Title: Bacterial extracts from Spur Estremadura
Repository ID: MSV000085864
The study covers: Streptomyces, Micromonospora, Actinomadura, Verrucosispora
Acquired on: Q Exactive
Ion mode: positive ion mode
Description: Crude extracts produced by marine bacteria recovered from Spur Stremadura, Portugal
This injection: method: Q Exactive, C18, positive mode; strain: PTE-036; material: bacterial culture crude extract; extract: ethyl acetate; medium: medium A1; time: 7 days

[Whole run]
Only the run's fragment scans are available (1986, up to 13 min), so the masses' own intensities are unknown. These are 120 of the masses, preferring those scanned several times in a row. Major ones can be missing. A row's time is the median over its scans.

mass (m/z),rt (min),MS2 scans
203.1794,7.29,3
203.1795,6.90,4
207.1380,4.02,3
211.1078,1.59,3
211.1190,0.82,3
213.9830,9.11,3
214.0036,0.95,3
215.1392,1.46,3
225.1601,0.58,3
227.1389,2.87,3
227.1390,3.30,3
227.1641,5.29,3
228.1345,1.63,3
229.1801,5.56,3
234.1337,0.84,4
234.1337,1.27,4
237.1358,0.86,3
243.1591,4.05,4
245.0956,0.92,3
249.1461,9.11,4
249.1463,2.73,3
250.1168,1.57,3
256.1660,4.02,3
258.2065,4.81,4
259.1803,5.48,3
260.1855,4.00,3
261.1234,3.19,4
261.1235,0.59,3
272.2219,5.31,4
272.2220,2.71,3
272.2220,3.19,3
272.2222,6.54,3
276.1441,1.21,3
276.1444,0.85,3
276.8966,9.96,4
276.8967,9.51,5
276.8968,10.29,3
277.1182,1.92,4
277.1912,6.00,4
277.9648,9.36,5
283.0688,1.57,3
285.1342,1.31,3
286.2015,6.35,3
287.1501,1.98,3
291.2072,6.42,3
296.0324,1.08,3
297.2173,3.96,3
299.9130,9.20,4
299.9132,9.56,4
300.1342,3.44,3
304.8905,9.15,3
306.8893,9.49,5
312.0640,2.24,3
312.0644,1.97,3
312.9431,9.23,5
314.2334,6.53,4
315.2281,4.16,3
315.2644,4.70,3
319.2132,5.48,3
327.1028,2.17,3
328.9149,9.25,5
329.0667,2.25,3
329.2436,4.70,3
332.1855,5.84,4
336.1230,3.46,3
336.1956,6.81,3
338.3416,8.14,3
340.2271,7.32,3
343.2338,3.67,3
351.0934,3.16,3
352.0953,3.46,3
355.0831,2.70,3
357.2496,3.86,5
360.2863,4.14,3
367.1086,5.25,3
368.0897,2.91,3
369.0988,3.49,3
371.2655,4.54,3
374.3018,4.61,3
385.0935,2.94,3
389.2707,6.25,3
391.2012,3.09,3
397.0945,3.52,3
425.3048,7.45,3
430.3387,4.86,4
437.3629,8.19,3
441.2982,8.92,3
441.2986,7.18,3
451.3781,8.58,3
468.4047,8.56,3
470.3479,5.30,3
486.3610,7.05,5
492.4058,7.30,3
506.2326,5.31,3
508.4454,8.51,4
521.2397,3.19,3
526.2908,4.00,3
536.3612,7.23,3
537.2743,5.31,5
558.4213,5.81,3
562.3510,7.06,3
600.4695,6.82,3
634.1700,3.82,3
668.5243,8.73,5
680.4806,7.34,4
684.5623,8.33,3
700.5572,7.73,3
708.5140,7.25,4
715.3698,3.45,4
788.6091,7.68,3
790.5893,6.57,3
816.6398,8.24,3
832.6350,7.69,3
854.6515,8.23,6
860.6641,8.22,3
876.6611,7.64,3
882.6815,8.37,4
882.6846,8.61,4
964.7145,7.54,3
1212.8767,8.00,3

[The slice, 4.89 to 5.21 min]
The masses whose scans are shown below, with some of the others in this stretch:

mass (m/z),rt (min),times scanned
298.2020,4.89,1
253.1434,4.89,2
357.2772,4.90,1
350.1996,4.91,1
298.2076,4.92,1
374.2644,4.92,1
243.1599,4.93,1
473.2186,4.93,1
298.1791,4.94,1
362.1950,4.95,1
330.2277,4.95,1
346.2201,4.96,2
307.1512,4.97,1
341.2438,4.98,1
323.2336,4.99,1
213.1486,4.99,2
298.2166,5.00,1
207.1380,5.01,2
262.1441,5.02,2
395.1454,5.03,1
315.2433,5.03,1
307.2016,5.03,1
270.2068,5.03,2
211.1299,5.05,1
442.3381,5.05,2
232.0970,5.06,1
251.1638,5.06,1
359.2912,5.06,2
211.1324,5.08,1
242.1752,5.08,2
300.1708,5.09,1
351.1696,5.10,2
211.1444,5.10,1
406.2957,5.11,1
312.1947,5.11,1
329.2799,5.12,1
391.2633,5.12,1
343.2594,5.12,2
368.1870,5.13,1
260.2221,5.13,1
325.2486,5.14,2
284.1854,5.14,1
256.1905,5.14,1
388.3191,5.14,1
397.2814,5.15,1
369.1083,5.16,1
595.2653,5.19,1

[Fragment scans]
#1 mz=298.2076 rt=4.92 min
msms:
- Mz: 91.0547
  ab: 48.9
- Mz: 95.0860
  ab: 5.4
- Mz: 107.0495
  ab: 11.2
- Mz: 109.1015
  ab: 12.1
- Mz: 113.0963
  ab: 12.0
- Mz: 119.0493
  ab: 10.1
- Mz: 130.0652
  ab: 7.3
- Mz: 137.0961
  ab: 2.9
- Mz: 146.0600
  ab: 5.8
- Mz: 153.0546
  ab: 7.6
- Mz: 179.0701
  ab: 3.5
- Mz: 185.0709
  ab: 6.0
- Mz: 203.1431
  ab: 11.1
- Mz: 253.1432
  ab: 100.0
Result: Small ions: 95.0860 C7H11+, 91.0547 C7H7+. No formula scored well. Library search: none.

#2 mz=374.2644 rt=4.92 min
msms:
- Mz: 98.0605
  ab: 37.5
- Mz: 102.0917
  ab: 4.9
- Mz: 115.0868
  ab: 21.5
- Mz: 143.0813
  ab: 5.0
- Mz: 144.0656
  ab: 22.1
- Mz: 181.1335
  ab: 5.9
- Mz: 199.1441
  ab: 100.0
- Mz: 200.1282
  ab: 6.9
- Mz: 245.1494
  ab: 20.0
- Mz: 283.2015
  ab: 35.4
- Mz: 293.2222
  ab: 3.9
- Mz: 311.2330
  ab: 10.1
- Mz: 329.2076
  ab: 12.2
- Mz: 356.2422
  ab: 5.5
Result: Precursor loses C2H7N to 329.2076, C3H9NO2 to 283.2015. Small ions: 144.0656 C6H10NO3+, 143.0813 C6H11N2O2+, 115.0868 C5H11N2O+, 98.0605 C5H8NO+. Candidate ion formulas, none certain: C18H36N3O5+ 0.47. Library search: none.

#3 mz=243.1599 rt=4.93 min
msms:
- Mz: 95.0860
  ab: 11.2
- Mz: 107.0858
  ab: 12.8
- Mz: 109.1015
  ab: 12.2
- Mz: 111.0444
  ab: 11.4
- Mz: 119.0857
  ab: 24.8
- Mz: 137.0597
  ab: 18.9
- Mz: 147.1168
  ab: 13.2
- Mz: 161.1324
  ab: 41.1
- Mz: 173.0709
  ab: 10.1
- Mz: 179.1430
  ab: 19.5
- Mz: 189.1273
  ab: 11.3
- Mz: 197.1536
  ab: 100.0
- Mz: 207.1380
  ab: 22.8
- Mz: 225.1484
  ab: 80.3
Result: C13H23O4+; most likely C13H22O4 as [M+H]+. No structure assigned. (p = 0.90).
Peaks:
225.1484 = C13H21O3+ (H2O lost)
207.1380 = C13H19O2+ (2 H2O lost)
197.1536 = C12H21O2+ (CH2O2 lost)
189.1273 = C13H17O+ (3 H2O lost)
179.1430 = C12H19O+ (CH2O2 + H2O lost)
161.1324 = C12H17+
147.1168 = C11H15+
119.0857 = C9H11+
111.0444 = C6H7O2+
109.1015 = C8H13+
107.0858 = C8H11+
95.0860 = C7H11+

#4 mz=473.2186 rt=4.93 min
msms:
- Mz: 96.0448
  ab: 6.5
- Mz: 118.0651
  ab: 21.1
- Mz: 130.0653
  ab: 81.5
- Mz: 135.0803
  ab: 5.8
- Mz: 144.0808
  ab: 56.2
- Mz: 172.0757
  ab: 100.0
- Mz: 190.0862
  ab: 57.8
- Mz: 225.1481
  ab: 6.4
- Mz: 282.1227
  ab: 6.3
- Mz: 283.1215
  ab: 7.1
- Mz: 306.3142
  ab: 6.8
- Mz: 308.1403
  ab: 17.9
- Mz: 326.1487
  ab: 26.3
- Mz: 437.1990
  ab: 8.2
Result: Ion formula probably C27H29N4O4+. (p = 0.57).
Peaks:
437.1990 = C27H25N4O2+ (2 H2O lost)
308.1403 = C18H18N3O2+
225.1481 = C13H21O3+
190.0862 = C11H12NO2+
172.0757 = C11H10NO+
144.0808 = C10H10N+
135.0803 = C9H11O+
130.0653 = C9H8N+
118.0651 = C8H8N+
96.0448 = C5H6NO+

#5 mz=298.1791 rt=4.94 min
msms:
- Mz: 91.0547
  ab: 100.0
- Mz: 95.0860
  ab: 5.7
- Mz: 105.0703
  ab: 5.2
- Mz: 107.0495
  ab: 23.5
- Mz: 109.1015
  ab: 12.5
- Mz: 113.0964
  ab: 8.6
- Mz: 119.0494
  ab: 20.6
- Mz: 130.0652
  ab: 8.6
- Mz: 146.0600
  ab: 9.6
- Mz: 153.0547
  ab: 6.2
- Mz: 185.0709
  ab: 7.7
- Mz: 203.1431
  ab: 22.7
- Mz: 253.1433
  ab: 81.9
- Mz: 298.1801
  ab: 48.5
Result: Ion formula C19H24NO2+; adduct and structure open. (p = 0.98).
Peaks:
298.1801 = C19H24NO2+ precursor
203.1431 = C14H19O+ (C5H5NO lost)
146.0600 = C9H8NO+
130.0652 = C9H8N+
119.0494 = C8H7O+
113.0964 = C7H13O+
109.1015 = C8H13+
107.0495 = C7H7O+
105.0703 = C8H9+
95.0860 = C7H11+
91.0547 = C7H7+

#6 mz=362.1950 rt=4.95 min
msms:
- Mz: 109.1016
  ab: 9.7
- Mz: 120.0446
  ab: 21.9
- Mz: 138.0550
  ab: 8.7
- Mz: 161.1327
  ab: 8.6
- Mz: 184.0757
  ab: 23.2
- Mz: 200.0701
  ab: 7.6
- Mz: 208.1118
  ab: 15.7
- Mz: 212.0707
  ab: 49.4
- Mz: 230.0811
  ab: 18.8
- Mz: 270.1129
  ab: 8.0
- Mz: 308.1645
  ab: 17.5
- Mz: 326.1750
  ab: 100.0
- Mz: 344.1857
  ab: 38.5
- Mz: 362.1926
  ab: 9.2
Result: Precursor loses H2O to 344.1857, 2 H2O to 326.1750, 3 H2O to 308.1645. Candidate ion formulas, none certain: C20H28NO5+ 0.71. Top candidate: [M+H]+ of C20H27NO5. Under C20H28NO5+: fragments: 344.1857 C20H26NO4+, 326.1750 C20H24NO3+, 308.1645 C20H22NO2+, 230.0811 C13H12NO3+, 200.0701 C12H10NO2+, 184.0757 C12H10NO+, 161.1327 C12H17+, 138.0550 C7H8NO2+, 120.0446 C7H6NO+, 109.1016 C8H13+. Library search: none.

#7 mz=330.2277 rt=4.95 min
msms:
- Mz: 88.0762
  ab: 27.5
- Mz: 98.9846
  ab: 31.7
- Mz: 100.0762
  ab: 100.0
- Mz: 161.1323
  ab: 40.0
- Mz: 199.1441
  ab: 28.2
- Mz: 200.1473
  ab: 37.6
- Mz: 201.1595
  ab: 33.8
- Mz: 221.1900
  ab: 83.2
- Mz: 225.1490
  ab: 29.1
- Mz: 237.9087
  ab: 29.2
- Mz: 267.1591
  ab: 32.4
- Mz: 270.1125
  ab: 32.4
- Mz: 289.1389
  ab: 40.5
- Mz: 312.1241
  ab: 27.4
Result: Ion formula probably C17H32NO5+. (p = 0.83).
Peaks:
267.1591 = C15H23O4+
225.1490 = C13H21O3+
221.1900 = C15H25O+
161.1323 = C12H17+
100.0762 = C5H10NO+
88.0762 = C4H10NO+

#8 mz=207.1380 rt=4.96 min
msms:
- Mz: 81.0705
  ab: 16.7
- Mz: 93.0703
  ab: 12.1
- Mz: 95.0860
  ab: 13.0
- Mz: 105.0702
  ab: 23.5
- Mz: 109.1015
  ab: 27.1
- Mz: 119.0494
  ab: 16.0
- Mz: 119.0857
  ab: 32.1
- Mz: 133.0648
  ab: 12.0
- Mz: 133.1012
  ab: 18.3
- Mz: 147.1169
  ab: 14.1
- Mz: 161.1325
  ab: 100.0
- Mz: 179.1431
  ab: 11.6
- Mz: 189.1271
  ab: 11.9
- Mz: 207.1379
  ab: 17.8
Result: Elutes with scan 3, and the two masses fit one molecule, C13H22O4, as [M+H]+ there and [M+H-2H2O]+ here. That would make the ion C13H19O2+.
Peaks:
207.1379 = C13H19O2+ precursor
189.1271 = C13H17O+ (H2O lost)
179.1431 = C12H19O+ (CO lost)
161.1325 = C12H17+ (CH2O2 lost)
147.1169 = C11H15+ (C2H4O2 lost)
133.1012 = C10H13+ (C3H6O2 lost)
133.0648 = C9H9O+ (C4H10O lost)
119.0857 = C9H11+ (C4H8O2 lost)
119.0494 = C8H7O+ (C5H12O lost)
109.1015 = C8H13+ (C5H6O2 lost)
105.0702 = C8H9+
95.0860 = C7H11+
93.0703 = C7H9+
81.0705 = C6H9+

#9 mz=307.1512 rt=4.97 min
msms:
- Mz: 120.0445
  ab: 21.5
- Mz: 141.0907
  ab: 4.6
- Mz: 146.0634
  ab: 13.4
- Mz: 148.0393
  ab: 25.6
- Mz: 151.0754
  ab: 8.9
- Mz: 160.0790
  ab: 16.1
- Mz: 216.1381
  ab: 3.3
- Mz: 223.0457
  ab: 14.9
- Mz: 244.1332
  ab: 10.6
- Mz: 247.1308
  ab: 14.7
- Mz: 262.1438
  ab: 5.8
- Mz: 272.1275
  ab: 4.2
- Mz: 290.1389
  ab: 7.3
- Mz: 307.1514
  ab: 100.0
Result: C13H27N2O2S2+; most likely C13H26N2O2S2 as [M+H]+. No structure assigned. This scan alone may not settle the call. (p = 0.73).
Peaks:
307.1514 = C13H27N2O2S2+ precursor
247.1308 = C11H23N2S2+ (C2H4O2 lost)
160.0790 = C7H14NOS+
151.0754 = C9H11O2+
146.0634 = C6H12NOS+
141.0907 = C8H13O2+
120.0445 = C7H6NO+

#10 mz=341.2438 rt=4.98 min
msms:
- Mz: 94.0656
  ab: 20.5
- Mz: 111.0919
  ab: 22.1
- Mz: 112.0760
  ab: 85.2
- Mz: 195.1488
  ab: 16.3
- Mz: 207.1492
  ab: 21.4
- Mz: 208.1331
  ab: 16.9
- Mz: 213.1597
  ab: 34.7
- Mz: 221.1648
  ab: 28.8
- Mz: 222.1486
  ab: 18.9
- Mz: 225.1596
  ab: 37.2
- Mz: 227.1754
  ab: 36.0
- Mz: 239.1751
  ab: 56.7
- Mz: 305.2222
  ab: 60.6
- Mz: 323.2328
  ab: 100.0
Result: C18H33N2O4+; most likely C18H32N2O4 as [M+H]+. No structure assigned. (p = 0.86).
Peaks:
323.2328 = C18H31N2O3+ (H2O lost)
305.2222 = C18H29N2O2+ (2 H2O lost)
239.1751 = C13H23N2O2+
227.1754 = C12H23N2O2+
225.1596 = C12H21N2O2+
222.1486 = C13H20NO2+
221.1648 = C13H21N2O+
213.1597 = C11H21N2O2+
208.1331 = C12H18NO2+
207.1492 = C12H19N2O+
195.1488 = C11H19N2O+
112.0760 = C6H10NO+
111.0919 = C6H11N2+
94.0656 = C6H8N+

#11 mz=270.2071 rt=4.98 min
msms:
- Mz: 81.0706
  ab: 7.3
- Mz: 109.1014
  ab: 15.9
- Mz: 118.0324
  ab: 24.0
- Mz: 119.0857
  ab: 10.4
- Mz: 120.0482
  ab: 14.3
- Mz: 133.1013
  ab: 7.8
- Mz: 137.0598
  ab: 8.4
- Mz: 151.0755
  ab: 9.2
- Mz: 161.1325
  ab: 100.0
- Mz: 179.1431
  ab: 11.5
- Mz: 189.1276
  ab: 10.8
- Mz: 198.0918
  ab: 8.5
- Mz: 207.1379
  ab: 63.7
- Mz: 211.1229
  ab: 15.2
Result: C15H28NO3+; most likely C15H24O3 as [M+NH4]+. No structure assigned. (p = 0.91).
Peaks:
207.1379 = C13H19O2+
189.1276 = C13H17O+
179.1431 = C12H19O+ (C3H9NO2 lost)
161.1325 = C12H17+
137.0598 = C8H9O2+
133.1013 = C10H13+
119.0857 = C9H11+
109.1014 = C8H13+
81.0706 = C6H9+

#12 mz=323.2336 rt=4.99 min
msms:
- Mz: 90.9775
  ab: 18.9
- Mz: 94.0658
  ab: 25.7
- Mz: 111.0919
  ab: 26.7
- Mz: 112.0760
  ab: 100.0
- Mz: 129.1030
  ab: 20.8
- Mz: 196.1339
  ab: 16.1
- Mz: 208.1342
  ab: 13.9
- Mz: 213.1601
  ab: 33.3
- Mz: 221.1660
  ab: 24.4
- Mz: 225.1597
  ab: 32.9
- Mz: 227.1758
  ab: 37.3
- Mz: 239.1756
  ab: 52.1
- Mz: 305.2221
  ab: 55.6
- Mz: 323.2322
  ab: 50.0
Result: Comes out with scan 10, and together they fit one molecule, C18H32N2O4, as [M+H]+ there and [M+H-H2O]+ here. So this ion is probably C18H31N2O3+.
Peaks:
323.2322 = C18H31N2O3+ precursor
305.2221 = C18H29N2O2+ (H2O lost)
239.1756 = C13H23N2O2+ (C5H8O lost)
227.1758 = C12H23N2O2+ (C6H8O lost)
225.1597 = C12H21N2O2+ (C6H10O lost)
221.1660 = C13H21N2O+
213.1601 = C11H21N2O2+
208.1342 = C12H18NO2+
196.1339 = C11H18NO2+
129.1030 = C6H13N2O+
112.0760 = C6H10NO+
111.0919 = C6H11N2+
94.0658 = C6H8N+

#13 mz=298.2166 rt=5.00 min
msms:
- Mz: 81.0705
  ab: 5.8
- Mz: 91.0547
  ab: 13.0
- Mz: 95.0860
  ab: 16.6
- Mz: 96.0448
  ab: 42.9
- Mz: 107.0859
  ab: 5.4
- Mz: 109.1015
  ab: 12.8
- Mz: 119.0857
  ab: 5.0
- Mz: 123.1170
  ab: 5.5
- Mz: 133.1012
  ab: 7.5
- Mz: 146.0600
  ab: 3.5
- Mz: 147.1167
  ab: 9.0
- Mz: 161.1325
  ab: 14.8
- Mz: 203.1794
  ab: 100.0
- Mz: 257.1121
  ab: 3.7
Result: Ion formula probably C20H28NO+. Another ion of the same compound would help confirm this. (p = 0.58).
Peaks:
203.1794 = C15H23+ (C5H5NO lost)
161.1325 = C12H17+
147.1167 = C11H15+
133.1012 = C10H13+
123.1170 = C9H15+
119.0857 = C9H11+
109.1015 = C8H13+
107.0859 = C8H11+
96.0448 = C5H6NO+
95.0860 = C7H11+
91.0547 = C7H7+
81.0705 = C6H9+

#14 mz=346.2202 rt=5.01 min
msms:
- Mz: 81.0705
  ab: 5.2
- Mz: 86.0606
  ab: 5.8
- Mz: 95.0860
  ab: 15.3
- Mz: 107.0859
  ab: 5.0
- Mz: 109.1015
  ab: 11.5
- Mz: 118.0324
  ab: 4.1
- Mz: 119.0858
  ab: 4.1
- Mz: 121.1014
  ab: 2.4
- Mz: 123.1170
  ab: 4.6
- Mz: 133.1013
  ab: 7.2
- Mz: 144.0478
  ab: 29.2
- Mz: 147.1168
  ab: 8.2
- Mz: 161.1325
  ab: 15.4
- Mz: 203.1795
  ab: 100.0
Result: Candidate ion formulas, none certain: C21H32NOS+ 0.85. Top candidate: [M+H]+ of C21H31NOS. Under C21H32NOS+: assigned product ions: 203.1795 C15H23+, 161.1325 C12H17+, 147.1168 C11H15+, 144.0478 C6H10NOS+, 133.1013 C10H13+, 123.1170 C9H15+, 119.0858 C9H11+, 118.0324 C4H8NOS+, 109.1015 C8H13+, 107.0859 C8H11+, 95.0860 C7H11+, 86.0606 C4H8NO+, 81.0705 C6H9+. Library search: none.

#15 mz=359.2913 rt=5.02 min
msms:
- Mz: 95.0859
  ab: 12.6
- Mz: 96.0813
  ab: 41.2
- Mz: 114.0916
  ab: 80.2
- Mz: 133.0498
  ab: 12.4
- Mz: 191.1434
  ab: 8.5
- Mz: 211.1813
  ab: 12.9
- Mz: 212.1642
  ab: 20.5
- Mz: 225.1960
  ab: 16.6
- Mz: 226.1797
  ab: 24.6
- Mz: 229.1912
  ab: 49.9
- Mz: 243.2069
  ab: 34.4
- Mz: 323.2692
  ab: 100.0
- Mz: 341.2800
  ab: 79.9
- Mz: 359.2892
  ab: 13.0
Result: C19H39N2O4+; most likely C19H38N2O4 as [M+H]+. No structure assigned. (p = 0.96).
Peaks:
359.2892 = C19H39N2O4+ precursor
341.2800 = C19H37N2O3+ (H2O lost)
323.2692 = C19H35N2O2+ (2 H2O lost)
243.2069 = C13H27N2O2+
229.1912 = C12H25N2O2+
226.1797 = C13H24NO2+
225.1960 = C13H25N2O+
212.1642 = C12H22NO2+
211.1813 = C12H23N2O+
191.1434 = C13H19O+
133.0498 = C5H9O4+
114.0916 = C6H12NO+
96.0813 = C6H10N+
95.0859 = C7H11+

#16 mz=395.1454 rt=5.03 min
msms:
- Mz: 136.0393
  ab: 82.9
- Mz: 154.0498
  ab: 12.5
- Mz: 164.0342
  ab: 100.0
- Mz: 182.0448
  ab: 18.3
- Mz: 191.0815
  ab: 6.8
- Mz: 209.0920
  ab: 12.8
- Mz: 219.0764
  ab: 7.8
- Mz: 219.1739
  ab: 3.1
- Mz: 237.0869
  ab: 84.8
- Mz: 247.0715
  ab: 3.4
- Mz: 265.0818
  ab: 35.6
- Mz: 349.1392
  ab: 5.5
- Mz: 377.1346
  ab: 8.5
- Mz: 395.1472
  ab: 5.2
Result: C18H23N2O8+; most likely C18H22N2O8 as [M+H]+. No structure assigned. (p = 0.99). Class: Benzene and substituted derivatives.
Peaks:
395.1472 = C18H23N2O8+ precursor
377.1346 = C18H21N2O7+ (H2O lost)
349.1392 = C17H21N2O6+ (CH2O2 lost)
265.0818 = C12H13N2O5+
237.0869 = C11H13N2O4+
219.0764 = C11H11N2O3+
209.0920 = C10H13N2O3+
191.0815 = C10H11N2O2+
182.0448 = C8H8NO4+
164.0342 = C8H6NO3+
154.0498 = C7H8NO3+
136.0393 = C7H6NO2+
Ranked candidates for C18H22N2O8 [M+H]+:
CC1OC(=O)C(C)C(O)C(C)OC(=O)C1NC(=O)c1cccc(NC=O)c1O: 0.48
CCC1C(=O)OC(C)C(NC(=O)c2cccc(NC=O)c2O)C(=O)OCC1O (in silico): 0.04
other: 0.48

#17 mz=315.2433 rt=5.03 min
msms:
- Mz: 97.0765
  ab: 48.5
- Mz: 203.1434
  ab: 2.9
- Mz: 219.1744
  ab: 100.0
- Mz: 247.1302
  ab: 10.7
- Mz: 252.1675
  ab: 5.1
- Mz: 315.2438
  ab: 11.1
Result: Ion formula probably C20H31N2O+. (p = 0.82). Class: Benzene and substituted derivatives.
Peaks:
315.2438 = C20H31N2O+ precursor
219.1744 = C15H23O+ (C5H8N2 lost)
97.0765 = C5H9N2+

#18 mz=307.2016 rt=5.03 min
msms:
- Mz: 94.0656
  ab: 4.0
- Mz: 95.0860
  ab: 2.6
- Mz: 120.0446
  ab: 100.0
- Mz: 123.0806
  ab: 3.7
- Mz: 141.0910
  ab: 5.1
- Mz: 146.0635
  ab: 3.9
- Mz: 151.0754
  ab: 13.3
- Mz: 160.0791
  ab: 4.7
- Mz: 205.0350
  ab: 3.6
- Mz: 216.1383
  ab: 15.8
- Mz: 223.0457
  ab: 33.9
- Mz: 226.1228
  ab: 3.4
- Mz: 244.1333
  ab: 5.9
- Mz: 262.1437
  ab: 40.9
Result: Precursor loses C2H7N to 262.1437, C3H9NO2 to 216.1383. Small ions: 141.0910 C8H13O2+. No formula scored well. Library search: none.

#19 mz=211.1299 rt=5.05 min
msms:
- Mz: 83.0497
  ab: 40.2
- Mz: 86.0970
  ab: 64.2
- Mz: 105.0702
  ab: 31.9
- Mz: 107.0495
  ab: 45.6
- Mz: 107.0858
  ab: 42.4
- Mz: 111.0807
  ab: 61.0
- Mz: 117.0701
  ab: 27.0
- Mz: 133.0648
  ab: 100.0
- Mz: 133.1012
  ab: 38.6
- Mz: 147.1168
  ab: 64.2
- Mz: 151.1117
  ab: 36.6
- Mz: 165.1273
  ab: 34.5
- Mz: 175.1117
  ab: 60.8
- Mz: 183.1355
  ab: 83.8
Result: Precursor loses CO to 183.1355. No formula scored well. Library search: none.

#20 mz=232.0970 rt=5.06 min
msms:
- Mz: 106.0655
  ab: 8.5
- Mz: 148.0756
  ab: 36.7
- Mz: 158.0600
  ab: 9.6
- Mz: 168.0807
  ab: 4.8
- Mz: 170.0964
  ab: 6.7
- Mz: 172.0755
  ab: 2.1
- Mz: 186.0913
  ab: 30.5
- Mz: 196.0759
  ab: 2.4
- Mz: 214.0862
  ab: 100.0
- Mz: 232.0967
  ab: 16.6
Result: C13H14NO3+; most likely C13H13NO3 as [M+H]+. No structure assigned. (p = 0.76).
Peaks:
232.0967 = C13H14NO3+ precursor
214.0862 = C13H12NO2+ (H2O lost)
186.0913 = C12H12NO+ (CH2O2 lost)
170.0964 = C12H12N+ (CH2O3 lost)
168.0807 = C12H10N+ (CH2O2 + H2O lost)
158.0600 = C10H8NO+ (C3H6O2 lost)
148.0756 = C9H10NO+ (C4H4O2 lost)
106.0655 = C7H8N+

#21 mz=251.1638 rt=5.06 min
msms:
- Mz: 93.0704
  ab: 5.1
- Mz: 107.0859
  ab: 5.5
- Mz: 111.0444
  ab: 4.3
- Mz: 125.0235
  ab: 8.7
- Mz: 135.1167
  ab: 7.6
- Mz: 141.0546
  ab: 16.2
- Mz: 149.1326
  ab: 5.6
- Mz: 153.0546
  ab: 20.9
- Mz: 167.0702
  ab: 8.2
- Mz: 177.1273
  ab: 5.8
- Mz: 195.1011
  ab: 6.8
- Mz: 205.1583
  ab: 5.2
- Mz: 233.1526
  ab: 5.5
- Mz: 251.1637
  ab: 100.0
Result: Ion formula C15H23O3+; adduct and structure open. (p = 1.00).
Peaks:
251.1637 = C15H23O3+ precursor
205.1583 = C14H21O+ (CH2O2 lost)
195.1011 = C11H15O3+ (C4H8 lost)
177.1273 = C12H17O+ (C3H6O2 lost)
167.0702 = C9H11O3+ (C6H12 lost)
153.0546 = C8H9O3+ (C7H14 lost)
149.1326 = C11H17+
141.0546 = C7H9O3+
135.1167 = C10H15+
125.0235 = C6H5O3+
111.0444 = C6H7O2+
107.0859 = C8H11+
93.0704 = C7H9+

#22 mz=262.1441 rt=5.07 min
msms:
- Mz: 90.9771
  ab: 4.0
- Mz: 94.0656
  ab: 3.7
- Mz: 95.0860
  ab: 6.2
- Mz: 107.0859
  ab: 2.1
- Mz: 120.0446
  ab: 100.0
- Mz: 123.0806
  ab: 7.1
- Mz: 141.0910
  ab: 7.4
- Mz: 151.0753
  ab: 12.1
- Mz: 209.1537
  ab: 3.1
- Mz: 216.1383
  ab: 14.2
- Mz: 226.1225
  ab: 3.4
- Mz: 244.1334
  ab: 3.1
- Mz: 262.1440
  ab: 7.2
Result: Ion formula C15H20NO3+; adduct and structure open. (p = 1.00).
Peaks:
262.1440 = C15H20NO3+ precursor
216.1383 = C14H18NO+ (CH2O2 lost)
151.0753 = C9H11O2+
141.0910 = C8H13O2+
123.0806 = C8H11O+
120.0446 = C7H6NO+
95.0860 = C7H11+

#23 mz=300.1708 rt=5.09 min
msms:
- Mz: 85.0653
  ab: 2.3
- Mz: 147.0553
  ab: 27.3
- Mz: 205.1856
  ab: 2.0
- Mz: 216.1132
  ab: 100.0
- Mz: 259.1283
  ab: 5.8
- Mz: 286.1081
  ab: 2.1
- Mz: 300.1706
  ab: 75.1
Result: C17H22N3O2+; most likely C17H21N3O2 as [M+H]+. No structure assigned. (p = 0.96). Class: Diazanaphthalenes.
Peaks:
300.1706 = C17H22N3O2+ precursor
216.1132 = C12H14N3O+ (C5H8O lost)
147.0553 = C8H7N2O+

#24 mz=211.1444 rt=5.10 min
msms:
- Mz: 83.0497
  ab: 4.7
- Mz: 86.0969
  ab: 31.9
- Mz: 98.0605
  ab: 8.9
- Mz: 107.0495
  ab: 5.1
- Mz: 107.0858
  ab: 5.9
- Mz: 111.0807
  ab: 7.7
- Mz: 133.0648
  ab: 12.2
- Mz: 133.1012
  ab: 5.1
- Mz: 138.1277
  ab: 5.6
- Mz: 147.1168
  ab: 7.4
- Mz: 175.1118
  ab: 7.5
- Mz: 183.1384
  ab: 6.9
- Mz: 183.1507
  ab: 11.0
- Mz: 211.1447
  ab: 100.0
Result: C11H19N2O2+; most likely C11H18N2O2 as [M+H]+. No structure assigned. (p = 0.76). Class: Carboxylic acids and derivatives. This scan alone may not settle the call.
Peaks:
211.1447 = C11H19N2O2+ precursor
138.1277 = C9H16N+ (C2H3NO2 lost)
133.1012 = C10H13+ (CH6N2O2 lost)
133.0648 = C9H9O+
111.0807 = C7H11O+
107.0858 = C8H11+
107.0495 = C7H7O+
98.0605 = C5H8NO+
86.0969 = C5H12N+
83.0497 = C5H7O+

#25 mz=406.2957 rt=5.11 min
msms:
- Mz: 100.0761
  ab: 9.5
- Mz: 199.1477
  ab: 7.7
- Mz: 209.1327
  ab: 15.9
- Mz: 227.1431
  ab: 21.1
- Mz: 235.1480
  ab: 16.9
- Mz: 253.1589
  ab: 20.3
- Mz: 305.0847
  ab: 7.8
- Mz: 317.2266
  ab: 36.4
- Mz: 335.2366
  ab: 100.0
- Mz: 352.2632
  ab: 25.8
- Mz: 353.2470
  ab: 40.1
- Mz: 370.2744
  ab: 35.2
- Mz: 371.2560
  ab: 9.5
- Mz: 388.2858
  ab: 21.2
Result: Ion formula C24H40NO4+; adduct and structure open. (p = 0.99). Class: Steroids and steroid derivatives.
Peaks:
388.2858 = C24H38NO3+ (H2O lost)
370.2744 = C24H36NO2+ (2 H2O lost)
353.2470 = C24H33O2+ (2 H2O + NH3 lost)
352.2632 = C24H34NO+ (3 H2O lost)
335.2366 = C24H31O+
317.2266 = C24H29+
209.1327 = C16H17+
199.1477 = C15H19+
100.0761 = C5H10NO+

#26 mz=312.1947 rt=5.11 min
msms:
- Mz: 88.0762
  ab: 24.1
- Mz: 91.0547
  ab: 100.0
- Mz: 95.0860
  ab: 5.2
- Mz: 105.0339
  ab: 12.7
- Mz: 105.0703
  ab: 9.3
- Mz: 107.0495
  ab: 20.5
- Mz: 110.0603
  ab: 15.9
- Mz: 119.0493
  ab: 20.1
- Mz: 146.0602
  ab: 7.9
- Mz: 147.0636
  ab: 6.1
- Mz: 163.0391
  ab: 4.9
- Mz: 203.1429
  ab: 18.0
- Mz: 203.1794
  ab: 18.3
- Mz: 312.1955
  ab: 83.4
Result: Ion formula probably C20H26NO2+. (p = 0.50).
Peaks:
312.1955 = C20H26NO2+ precursor
203.1794 = C15H23+
203.1429 = C14H19O+
146.0602 = C9H8NO+
119.0493 = C8H7O+
110.0603 = C6H8NO+
107.0495 = C7H7O+
105.0703 = C8H9+
105.0339 = C7H5O+
95.0860 = C7H11+
91.0547 = C7H7+
88.0762 = C4H10NO+
Ranked candidates for C20H25NO2 [M+H]+:
4-heptyl-N-(2-hydroxyphenyl)benzamide, CCCCCCCc1ccc(C(=O)Nc2ccccc2O)cc1: 0.06
CCCCCCCc1ccc(C(=O)Nc2ccc(O)cc2)cc1 (in silico): 0.05
other: 0.89

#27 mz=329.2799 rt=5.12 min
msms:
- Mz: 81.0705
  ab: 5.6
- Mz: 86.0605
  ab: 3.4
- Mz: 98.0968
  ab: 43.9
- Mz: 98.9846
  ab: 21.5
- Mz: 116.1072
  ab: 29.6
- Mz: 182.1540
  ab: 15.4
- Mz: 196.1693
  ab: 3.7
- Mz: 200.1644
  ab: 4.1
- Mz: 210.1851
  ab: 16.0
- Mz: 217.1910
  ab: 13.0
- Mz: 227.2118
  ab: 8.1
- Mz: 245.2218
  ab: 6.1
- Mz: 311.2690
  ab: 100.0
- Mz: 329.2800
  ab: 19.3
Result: C18H37N2O3+; most likely C18H36N2O3 as [M+H]+. No structure assigned. (p = 0.74).
Peaks:
329.2800 = C18H37N2O3+ precursor
311.2690 = C18H35N2O2+ (H2O lost)
245.2218 = C13H29N2O2+ (C5H8O lost)
227.2118 = C13H27N2O+
217.1910 = C11H25N2O2+
210.1851 = C13H24NO+
200.1644 = C11H22NO2+
182.1540 = C11H20NO+
116.1072 = C6H14NO+
98.0968 = C6H12N+
81.0705 = C6H9+

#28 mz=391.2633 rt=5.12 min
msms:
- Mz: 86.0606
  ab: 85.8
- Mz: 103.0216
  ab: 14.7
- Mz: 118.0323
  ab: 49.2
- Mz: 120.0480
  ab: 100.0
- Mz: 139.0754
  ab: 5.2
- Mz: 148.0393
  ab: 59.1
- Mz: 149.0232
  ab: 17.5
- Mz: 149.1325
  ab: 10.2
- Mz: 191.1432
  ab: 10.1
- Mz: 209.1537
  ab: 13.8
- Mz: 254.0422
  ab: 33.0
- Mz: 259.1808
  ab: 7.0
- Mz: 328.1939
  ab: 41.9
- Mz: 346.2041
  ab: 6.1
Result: Small ions: 149.1325 C11H17+, 86.0606 C4H8NO+. Candidate ion formulas, none certain: C19H39N2O4S+ 0.12. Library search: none.

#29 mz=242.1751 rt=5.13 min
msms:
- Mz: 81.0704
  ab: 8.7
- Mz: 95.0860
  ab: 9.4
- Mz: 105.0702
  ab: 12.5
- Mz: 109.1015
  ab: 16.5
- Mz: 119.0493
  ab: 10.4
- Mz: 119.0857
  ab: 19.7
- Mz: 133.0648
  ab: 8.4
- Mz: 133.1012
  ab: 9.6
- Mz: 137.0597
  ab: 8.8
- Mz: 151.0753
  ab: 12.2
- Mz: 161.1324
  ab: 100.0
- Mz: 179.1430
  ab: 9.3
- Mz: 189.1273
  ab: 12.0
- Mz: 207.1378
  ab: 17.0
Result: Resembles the [M+NH4]+ spectrum of 2-(7-hydroxy-6-methyloctyl)-2H-furan-5-one (CC(O)C(C)CCCCCC1C=CC(=O)O1, m/z 244.1907); the precursor differs by -H2. Likely C13H20O3, observed as [M+NH4]+. The scaffold is a hypothesis.
Peaks:
207.1378 = C13H19O2+ (H2O + NH3 lost)
189.1273 = C13H17O+ (2 H2O + NH3 lost)
161.1324 = C12H17+
133.1012 = C10H13+
133.0648 = C9H9O+
119.0857 = C9H11+
119.0493 = C8H7O+
109.1015 = C8H13+
105.0702 = C8H9+
95.0860 = C7H11+
81.0704 = C6H9+

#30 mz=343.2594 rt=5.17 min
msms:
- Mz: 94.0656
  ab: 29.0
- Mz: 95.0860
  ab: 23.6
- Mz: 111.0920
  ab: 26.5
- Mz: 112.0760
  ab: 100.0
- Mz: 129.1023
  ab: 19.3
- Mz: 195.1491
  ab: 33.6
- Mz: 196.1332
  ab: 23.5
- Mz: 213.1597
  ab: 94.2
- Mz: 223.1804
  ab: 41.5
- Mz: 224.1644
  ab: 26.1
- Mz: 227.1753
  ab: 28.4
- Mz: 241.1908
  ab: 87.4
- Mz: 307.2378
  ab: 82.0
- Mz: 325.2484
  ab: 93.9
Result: C18H35N2O4+; most likely C18H34N2O4 as [M+H]+. No structure assigned. (p = 0.99).
Peaks:
325.2484 = C18H33N2O3+ (H2O lost)
307.2378 = C18H31N2O2+ (2 H2O lost)
241.1908 = C13H25N2O2+
227.1753 = C12H23N2O2+
224.1644 = C13H22NO2+
223.1804 = C13H23N2O+
213.1597 = C11H21N2O2+
196.1332 = C11H18NO2+
195.1491 = C11H19N2O+
129.1023 = C6H13N2O+
112.0760 = C6H10NO+
111.0920 = C6H11N2+
95.0860 = C7H11+
94.0656 = C6H8N+

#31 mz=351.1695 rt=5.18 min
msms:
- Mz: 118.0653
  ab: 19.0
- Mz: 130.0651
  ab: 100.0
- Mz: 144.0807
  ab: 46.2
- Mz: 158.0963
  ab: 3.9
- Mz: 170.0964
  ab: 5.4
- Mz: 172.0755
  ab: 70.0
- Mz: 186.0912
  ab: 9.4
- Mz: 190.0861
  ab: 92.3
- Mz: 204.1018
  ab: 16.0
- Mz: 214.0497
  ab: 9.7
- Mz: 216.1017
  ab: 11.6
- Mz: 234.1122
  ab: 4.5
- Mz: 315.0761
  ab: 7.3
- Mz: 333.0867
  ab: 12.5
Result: [M+H]+ of C21H22N2O3; a weak lead is OCCc1c(C(c2c[nH]c3ccccc23)C(O)CO)[nH]c2ccccc12 or something close to it. (p = 0.50).
Peaks:
234.1122 = C13H16NO3+
216.1017 = C13H14NO2+
214.0497 = C12H8NO3+
204.1018 = C12H14NO2+
190.0861 = C11H12NO2+
186.0912 = C12H12NO+
172.0755 = C11H10NO+
170.0964 = C12H12N+
144.0807 = C10H10N+
130.0651 = C9H8N+
118.0653 = C8H8N+
Ranked candidates for C21H22N2O3 [M+H]+:
OCCc1c(C(c2c[nH]c3ccccc23)C(O)CO)[nH]c2ccccc12: 0.39
5,5-bis(1H-indol-3-yl)pentane-1,2,3-triol, OCC(O)C(O)CC(c1c[nH]c2ccccc12)c1c[nH]c2ccccc12: 0.14
other: 0.47

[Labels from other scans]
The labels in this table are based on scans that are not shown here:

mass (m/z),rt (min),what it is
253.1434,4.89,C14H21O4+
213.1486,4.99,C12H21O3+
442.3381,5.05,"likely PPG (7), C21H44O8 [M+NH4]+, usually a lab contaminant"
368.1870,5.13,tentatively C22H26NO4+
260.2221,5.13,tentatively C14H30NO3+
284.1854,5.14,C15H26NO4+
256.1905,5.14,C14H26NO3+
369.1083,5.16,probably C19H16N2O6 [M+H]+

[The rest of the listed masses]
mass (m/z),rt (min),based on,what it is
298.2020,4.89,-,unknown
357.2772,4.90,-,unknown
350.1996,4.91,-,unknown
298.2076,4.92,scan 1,unknown
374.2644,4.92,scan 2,unknown
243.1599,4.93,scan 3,probably C13H22O4 [M+H]+
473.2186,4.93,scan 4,tentatively C27H29N4O4+
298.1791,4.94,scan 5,C19H24NO2+
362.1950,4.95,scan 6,unknown
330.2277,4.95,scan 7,tentatively C17H32NO5+
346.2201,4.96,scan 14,unknown
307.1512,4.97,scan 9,probably C13H26N2O2S2 [M+H]+
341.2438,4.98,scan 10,probably C18H32N2O4 [M+H]+
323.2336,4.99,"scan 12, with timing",probably [M+H-H2O]+ of the molecule that gives 341.2438 (C18H32N2O4)
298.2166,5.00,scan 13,tentatively C20H28NO+
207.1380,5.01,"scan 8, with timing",probably [M+H-2H2O]+ of the molecule that gives 243.1599 (C13H22O4)
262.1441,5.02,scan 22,C15H20NO3+
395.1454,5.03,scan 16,probably C18H22N2O8 [M+H]+
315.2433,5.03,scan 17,tentatively C20H31N2O+
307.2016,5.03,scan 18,unknown
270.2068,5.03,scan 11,probably C15H24O3 [M+NH4]+
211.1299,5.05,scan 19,unknown
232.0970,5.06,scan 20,probably C13H13NO3 [M+H]+
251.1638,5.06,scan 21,C15H23O3+
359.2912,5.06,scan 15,probably C19H38N2O4 [M+H]+
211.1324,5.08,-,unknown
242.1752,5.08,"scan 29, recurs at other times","probably C13H20O3 [M+NH4]+ (perhaps background, or a peak's tail)"
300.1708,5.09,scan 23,probably C17H21N3O2 [M+H]+
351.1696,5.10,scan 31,"tentatively OCCc1c(C(c2c[nH]c3ccccc23)C(O)CO)[nH]c2ccccc12 or an isomer, C21H22N2O3 [M+H]+"
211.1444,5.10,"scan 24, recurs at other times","probably C11H18N2O2 [M+H]+ (perhaps background, or a peak's tail)"
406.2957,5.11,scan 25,C24H40NO4+
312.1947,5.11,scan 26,tentatively C20H26NO2+
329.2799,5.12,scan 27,probably C18H36N2O3 [M+H]+
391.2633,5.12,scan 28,unknown
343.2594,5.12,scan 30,probably C18H34N2O4 [M+H]+
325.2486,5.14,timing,probably [M+H-H2O]+ of the molecule that gives 343.2594 (C18H34N2O4)
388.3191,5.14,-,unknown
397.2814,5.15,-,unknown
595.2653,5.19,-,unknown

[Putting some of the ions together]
- At 4.93 min, 2 masses probably come from one molecule, C13H22O4: 243.1599 [M+H]+ and 207.1380 [M+H-2H2O]+.
- At 4.98 min, 2 masses probably come from one molecule, C18H32N2O4: 341.2438 [M+H]+ and 323.2336 [M+H-H2O]+.
- At 5.12 min, 2 masses probably come from one molecule, C18H34N2O4: 343.2594 [M+H]+ and 325.2486 [M+H-H2O]+.